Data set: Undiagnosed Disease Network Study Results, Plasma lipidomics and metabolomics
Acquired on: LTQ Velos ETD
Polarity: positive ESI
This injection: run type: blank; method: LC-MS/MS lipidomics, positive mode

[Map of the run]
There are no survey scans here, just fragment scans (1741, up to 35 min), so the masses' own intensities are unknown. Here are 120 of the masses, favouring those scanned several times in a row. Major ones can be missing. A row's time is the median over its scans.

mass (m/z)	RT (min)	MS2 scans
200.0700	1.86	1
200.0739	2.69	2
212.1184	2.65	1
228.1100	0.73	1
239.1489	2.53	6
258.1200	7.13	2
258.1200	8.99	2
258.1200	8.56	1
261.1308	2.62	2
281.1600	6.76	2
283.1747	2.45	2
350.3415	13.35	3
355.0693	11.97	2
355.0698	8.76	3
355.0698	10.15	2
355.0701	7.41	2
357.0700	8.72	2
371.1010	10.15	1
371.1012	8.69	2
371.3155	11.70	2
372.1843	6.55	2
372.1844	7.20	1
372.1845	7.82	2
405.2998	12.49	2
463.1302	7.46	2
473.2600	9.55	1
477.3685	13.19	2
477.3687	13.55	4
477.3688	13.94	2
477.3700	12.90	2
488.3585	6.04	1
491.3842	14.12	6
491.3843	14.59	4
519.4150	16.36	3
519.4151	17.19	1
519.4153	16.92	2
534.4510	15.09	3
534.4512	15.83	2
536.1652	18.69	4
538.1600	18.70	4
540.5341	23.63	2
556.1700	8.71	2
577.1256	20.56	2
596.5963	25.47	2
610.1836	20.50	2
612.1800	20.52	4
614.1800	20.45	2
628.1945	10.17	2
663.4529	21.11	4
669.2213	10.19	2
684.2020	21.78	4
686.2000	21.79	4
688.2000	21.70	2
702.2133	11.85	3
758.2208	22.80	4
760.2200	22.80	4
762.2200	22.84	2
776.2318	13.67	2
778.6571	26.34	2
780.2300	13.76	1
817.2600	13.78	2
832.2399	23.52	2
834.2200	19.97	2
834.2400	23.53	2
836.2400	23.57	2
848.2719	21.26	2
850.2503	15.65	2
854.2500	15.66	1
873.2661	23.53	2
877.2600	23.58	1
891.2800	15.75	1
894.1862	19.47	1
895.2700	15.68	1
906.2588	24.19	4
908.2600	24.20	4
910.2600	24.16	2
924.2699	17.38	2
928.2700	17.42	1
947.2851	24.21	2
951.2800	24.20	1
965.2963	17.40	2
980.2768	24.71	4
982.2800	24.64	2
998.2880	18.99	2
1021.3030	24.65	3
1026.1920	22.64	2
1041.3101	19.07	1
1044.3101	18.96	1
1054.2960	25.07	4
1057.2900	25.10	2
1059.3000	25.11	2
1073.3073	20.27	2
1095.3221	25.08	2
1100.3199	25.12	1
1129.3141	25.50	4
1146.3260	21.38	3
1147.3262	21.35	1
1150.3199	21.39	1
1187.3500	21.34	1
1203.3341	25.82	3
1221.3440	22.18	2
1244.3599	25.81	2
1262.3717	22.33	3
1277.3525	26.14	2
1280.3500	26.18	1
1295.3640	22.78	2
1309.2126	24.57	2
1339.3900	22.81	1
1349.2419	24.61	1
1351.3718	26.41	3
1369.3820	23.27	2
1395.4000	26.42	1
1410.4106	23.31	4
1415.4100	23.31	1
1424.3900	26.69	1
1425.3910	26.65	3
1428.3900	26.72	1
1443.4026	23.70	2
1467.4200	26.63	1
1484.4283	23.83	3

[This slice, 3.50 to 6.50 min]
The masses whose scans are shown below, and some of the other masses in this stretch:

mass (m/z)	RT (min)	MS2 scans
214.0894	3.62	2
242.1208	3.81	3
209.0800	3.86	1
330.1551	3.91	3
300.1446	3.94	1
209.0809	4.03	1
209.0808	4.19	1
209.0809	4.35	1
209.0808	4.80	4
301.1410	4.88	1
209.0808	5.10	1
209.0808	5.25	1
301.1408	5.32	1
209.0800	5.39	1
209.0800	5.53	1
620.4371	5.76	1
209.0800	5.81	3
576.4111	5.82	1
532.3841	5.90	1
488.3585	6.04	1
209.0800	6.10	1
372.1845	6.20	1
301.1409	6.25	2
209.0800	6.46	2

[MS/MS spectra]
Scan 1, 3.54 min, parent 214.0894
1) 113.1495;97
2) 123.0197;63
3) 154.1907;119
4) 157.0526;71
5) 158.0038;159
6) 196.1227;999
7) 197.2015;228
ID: Ion formula probably C10H16NO2S+. Some main peaks are unassigned, so the spectrum may be mixed.

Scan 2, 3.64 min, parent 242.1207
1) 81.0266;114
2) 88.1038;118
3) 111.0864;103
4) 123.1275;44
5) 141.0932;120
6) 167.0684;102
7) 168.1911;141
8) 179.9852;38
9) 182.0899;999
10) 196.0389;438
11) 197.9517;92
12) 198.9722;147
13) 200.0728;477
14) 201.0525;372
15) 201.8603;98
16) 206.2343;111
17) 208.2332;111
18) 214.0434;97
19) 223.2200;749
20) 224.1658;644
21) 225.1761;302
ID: Ion formula probably C12H20NO2S+. A better scan would help confirm this. Some main peaks are unassigned, so the spectrum may be mixed.

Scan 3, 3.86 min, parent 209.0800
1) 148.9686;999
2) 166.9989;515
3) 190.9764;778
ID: Reads as calcium adduct ion (CaC5H17N2O4+). A better scan would help confirm this.

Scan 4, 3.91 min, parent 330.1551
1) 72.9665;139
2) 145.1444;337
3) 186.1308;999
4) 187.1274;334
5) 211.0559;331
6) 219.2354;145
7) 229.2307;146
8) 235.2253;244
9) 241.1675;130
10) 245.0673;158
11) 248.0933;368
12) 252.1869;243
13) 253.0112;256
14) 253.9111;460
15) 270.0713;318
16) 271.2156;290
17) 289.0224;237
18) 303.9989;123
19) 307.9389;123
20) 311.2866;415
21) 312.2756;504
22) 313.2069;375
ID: Low-mass fragments fit 145.1444 C6H17N4+. No formula scored well. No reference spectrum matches.

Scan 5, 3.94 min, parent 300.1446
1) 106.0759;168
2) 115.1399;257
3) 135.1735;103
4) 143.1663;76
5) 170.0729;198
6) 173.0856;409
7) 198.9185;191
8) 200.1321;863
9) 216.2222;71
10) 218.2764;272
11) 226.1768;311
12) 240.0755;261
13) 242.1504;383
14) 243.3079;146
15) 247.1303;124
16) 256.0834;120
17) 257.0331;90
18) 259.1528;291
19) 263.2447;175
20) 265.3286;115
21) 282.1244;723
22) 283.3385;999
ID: Ion formula probably C14H22NO6+. A better scan would help confirm this.

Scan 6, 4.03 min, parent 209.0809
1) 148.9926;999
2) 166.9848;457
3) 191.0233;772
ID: Ion formula probably C11H13O4+. A better scan would help confirm this. Some main peaks are unassigned, so the spectrum may be mixed.

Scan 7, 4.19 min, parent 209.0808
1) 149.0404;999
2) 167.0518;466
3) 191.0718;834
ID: Ion formula probably C11H13O4+. A better scan would help confirm this. Some main peaks are unassigned, so the spectrum may be mixed.

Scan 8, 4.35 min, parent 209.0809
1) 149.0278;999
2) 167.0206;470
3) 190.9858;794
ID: Ion formula probably C11H13O4+. Some main peaks are unassigned, so the spectrum may be mixed.

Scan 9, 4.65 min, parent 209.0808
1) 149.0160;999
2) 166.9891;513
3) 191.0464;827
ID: Ion formula probably C11H13O4+. A better scan would help confirm this. Some main peaks are unassigned, so the spectrum may be mixed.

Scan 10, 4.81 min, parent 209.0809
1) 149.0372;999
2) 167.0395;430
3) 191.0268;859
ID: Ion formula probably C11H13O4+. A better scan would help confirm this. Some main peaks are unassigned, so the spectrum may be mixed.

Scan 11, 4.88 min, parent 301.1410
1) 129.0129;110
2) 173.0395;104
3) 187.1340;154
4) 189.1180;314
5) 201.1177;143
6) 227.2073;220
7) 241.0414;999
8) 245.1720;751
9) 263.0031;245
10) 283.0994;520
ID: Composition C16H22NaO4+; not identified further. Another ion of the same compound would help confirm this.

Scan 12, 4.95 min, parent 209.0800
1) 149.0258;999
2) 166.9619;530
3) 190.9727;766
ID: Ion formula probably C11H13O4+. Some main peaks are unassigned, so the spectrum may be mixed.

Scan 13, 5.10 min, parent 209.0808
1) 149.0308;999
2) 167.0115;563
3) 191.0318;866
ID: Reads as calcium adduct ion (CaC5H17N2O4+). A better scan would help confirm this.

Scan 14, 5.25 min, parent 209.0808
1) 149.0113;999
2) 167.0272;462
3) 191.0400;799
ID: Reads as calcium adduct ion (CaC5H17N2O4+). A better scan would help confirm this.

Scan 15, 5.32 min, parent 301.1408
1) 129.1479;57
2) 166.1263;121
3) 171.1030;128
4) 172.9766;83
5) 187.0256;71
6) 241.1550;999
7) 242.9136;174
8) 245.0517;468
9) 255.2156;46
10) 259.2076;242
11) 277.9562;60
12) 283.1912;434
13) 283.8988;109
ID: [M+Na]+ of C16H22O4; a weak lead is Dibutyl phthalate, CCCCOC(=O)c1ccccc1C(=O)OCCCC or something close to it.

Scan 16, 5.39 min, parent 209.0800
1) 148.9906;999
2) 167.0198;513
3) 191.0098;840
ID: Ion formula probably C11H13O4+. A better scan would help confirm this. Some main peaks are unassigned, so the spectrum may be mixed.

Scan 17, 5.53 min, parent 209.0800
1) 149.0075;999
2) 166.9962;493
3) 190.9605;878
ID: Ion formula probably C11H13O4+. A better scan would help confirm this. Some main peaks are unassigned, so the spectrum may be mixed.

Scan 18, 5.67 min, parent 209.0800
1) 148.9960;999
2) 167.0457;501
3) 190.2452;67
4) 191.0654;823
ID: Ion formula probably C11H13O4+. Some main peaks are unassigned, so the spectrum may be mixed.

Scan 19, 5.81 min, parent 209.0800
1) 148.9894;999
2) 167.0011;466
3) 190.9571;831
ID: Ion formula probably C11H13O4+. Some main peaks are unassigned, so the spectrum may be mixed.

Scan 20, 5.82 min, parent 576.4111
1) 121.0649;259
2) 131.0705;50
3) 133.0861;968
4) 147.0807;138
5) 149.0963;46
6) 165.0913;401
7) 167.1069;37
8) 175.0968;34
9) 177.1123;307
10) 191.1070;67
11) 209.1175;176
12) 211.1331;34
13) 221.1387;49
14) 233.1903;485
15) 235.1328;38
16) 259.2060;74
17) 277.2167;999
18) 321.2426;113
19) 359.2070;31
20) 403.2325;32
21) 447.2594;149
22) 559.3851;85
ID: [M+NH4]+ of C30H54O9; best candidate, uncertain: Anapoe-X-114, CC(C)(C)CC(C)(C)c1ccc(OCCOCCOCCOCCOCCOCCOCCOCCO)cc1. Class: Benzene and substituted derivatives.
Annotated peaks: 559.3851 = C30H55O9+ (NH3 lost); 447.2594 = C22H39O9+ (C8H19N lost); 277.2167 = C18H29O2+; 259.2060 = C18H27O+; 233.1903 = C16H25O+; 221.1387 = C10H21O5+; 209.1175 = C12H17O3+; 191.1070 = C12H15O2+; 177.1123 = C8H17O4+; 165.0913 = C10H13O2+; 149.0963 = C10H13O+; 147.0807 = C10H11O+; 133.0861 = C6H13O3+; 131.0705 = C6H11O3+; 121.0649 = C8H9O+
Structure candidates for C30H54O9 [M+NH4]+, most likely first: Anapoe-X-114, CC(C)(C)CC(C)(C)c1ccc(OCCOCCOCCOCCOCCOCCOCCOCCO)cc1, p=61%; not listed, p=39%

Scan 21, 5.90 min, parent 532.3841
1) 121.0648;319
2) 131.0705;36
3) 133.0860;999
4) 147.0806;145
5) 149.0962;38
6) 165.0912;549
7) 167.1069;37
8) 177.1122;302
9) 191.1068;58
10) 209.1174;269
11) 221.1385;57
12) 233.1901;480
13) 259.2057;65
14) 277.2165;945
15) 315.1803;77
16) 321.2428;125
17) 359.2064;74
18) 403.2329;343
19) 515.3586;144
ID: Likely CC(C)(C)CC(C)(C)c1ccc(OCCOCCOCCOCCOCCOCCOCCO)cc1 (C28H50O8, [M+NH4]+). Class: Benzene and substituted derivatives.
Annotated peaks: 515.3586 = C28H51O8+ (NH3 lost); 403.2329 = C20H35O8+ (piece *c1ccc(OCCOCCOCCOCCOCCOCCOCCO)cc1); 359.2064 = C18H31O7+ (C10H23NO lost); 315.1803 = C16H27O6+; 277.2165 = C18H29O2+ (piece *CCOCCOc1ccc(C(C)(C)CC(C)(C)C)cc1); 259.2057 = C18H27O+; 233.1901 = C16H25O+ (piece *CCOc1ccc(C(C)(C)CC(C)(C)C)cc1); 209.1174 = C12H17O3+; 191.1068 = C12H15O2+; 165.0912 = C10H13O2+; 147.0806 = C10H11O+; 121.0648 = C8H9O+
Structure candidates for C28H50O8 [M+NH4]+, most likely first: CC(C)(C)CC(C)(C)c1ccc(OCCOCCOCCOCCOCCOCCOCCO)cc1, p=74%; not listed, p=26%

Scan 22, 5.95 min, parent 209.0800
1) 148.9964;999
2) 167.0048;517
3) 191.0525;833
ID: Ion formula probably C11H13O4+. A better scan would help confirm this. Some main peaks are unassigned, so the spectrum may be mixed.

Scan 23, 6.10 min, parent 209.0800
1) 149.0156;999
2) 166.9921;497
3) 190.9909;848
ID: Ion formula probably C11H13O4+. A better scan would help confirm this. Some main peaks are unassigned, so the spectrum may be mixed.

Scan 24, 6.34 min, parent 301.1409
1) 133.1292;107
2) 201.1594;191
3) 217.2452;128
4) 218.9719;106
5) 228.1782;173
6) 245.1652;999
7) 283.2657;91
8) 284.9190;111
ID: Ion formula probably C16H22NaO4+.

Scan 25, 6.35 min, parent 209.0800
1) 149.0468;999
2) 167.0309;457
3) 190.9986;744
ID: Ion formula probably C11H13O4+. A better scan would help confirm this. Some main peaks are unassigned, so the spectrum may be mixed.

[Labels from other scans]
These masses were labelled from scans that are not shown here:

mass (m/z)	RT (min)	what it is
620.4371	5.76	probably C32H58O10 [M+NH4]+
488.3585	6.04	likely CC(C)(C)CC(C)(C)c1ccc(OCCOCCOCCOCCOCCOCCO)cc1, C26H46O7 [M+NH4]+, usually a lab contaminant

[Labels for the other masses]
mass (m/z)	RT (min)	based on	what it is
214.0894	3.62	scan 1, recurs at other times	tentatively C10H16NO2S+ (the spectrum may be mixed) (perhaps background, or a peak's tail)
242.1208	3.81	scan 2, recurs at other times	tentatively C12H20NO2S+ (the spectrum may be mixed) (perhaps background, or a peak's tail)
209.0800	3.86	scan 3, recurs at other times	probably a calcium adduct ion (perhaps background, or a peak's tail)
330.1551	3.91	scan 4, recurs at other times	unlabelled (perhaps background, or a peak's tail)
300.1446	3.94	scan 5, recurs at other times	tentatively C14H22NO6+ (perhaps background, or a peak's tail)
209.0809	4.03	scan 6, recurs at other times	tentatively C11H13O4+ (the spectrum may be mixed) (perhaps background, or a peak's tail)
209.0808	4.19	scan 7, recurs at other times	tentatively C11H13O4+ (the spectrum may be mixed) (perhaps background, or a peak's tail)
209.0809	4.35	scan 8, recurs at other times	tentatively C11H13O4+ (the spectrum may be mixed) (perhaps background, or a peak's tail)
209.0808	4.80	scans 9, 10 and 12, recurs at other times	tentatively C11H13O4+ (the spectrum may be mixed) (perhaps background, or a peak's tail)
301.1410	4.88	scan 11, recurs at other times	probably C16H22NaO4+ (perhaps background, or a peak's tail)
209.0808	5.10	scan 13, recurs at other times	probably a calcium adduct ion (perhaps background, or a peak's tail)
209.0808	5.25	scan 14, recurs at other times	probably a calcium adduct ion (perhaps background, or a peak's tail)
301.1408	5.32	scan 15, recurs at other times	tentatively Dibutyl phthalate or an isomer, C16H22O4 [M+Na]+, usually a lab contaminant (perhaps background, or a peak's tail)
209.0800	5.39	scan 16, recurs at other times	tentatively C11H13O4+ (the spectrum may be mixed) (perhaps background, or a peak's tail)
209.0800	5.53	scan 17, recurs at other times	tentatively C11H13O4+ (the spectrum may be mixed) (perhaps background, or a peak's tail)
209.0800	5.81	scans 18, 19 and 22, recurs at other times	tentatively C11H13O4+ (the spectrum may be mixed) (perhaps background, or a peak's tail)
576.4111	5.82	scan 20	tentatively Anapoe-X-114, C30H54O9 [M+NH4]+, usually a lab contaminant
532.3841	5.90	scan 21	likely CC(C)(C)CC(C)(C)c1ccc(OCCOCCOCCOCCOCCOCCOCCO)cc1, C28H50O8 [M+NH4]+, usually a lab contaminant
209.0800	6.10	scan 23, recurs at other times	tentatively C11H13O4+ (the spectrum may be mixed) (perhaps background, or a peak's tail)
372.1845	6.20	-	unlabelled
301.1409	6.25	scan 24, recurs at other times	tentatively C16H22NaO4+ (perhaps background, or a peak's tail)
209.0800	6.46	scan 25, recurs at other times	tentatively C11H13O4+ (the spectrum may be mixed) (perhaps background, or a peak's tail)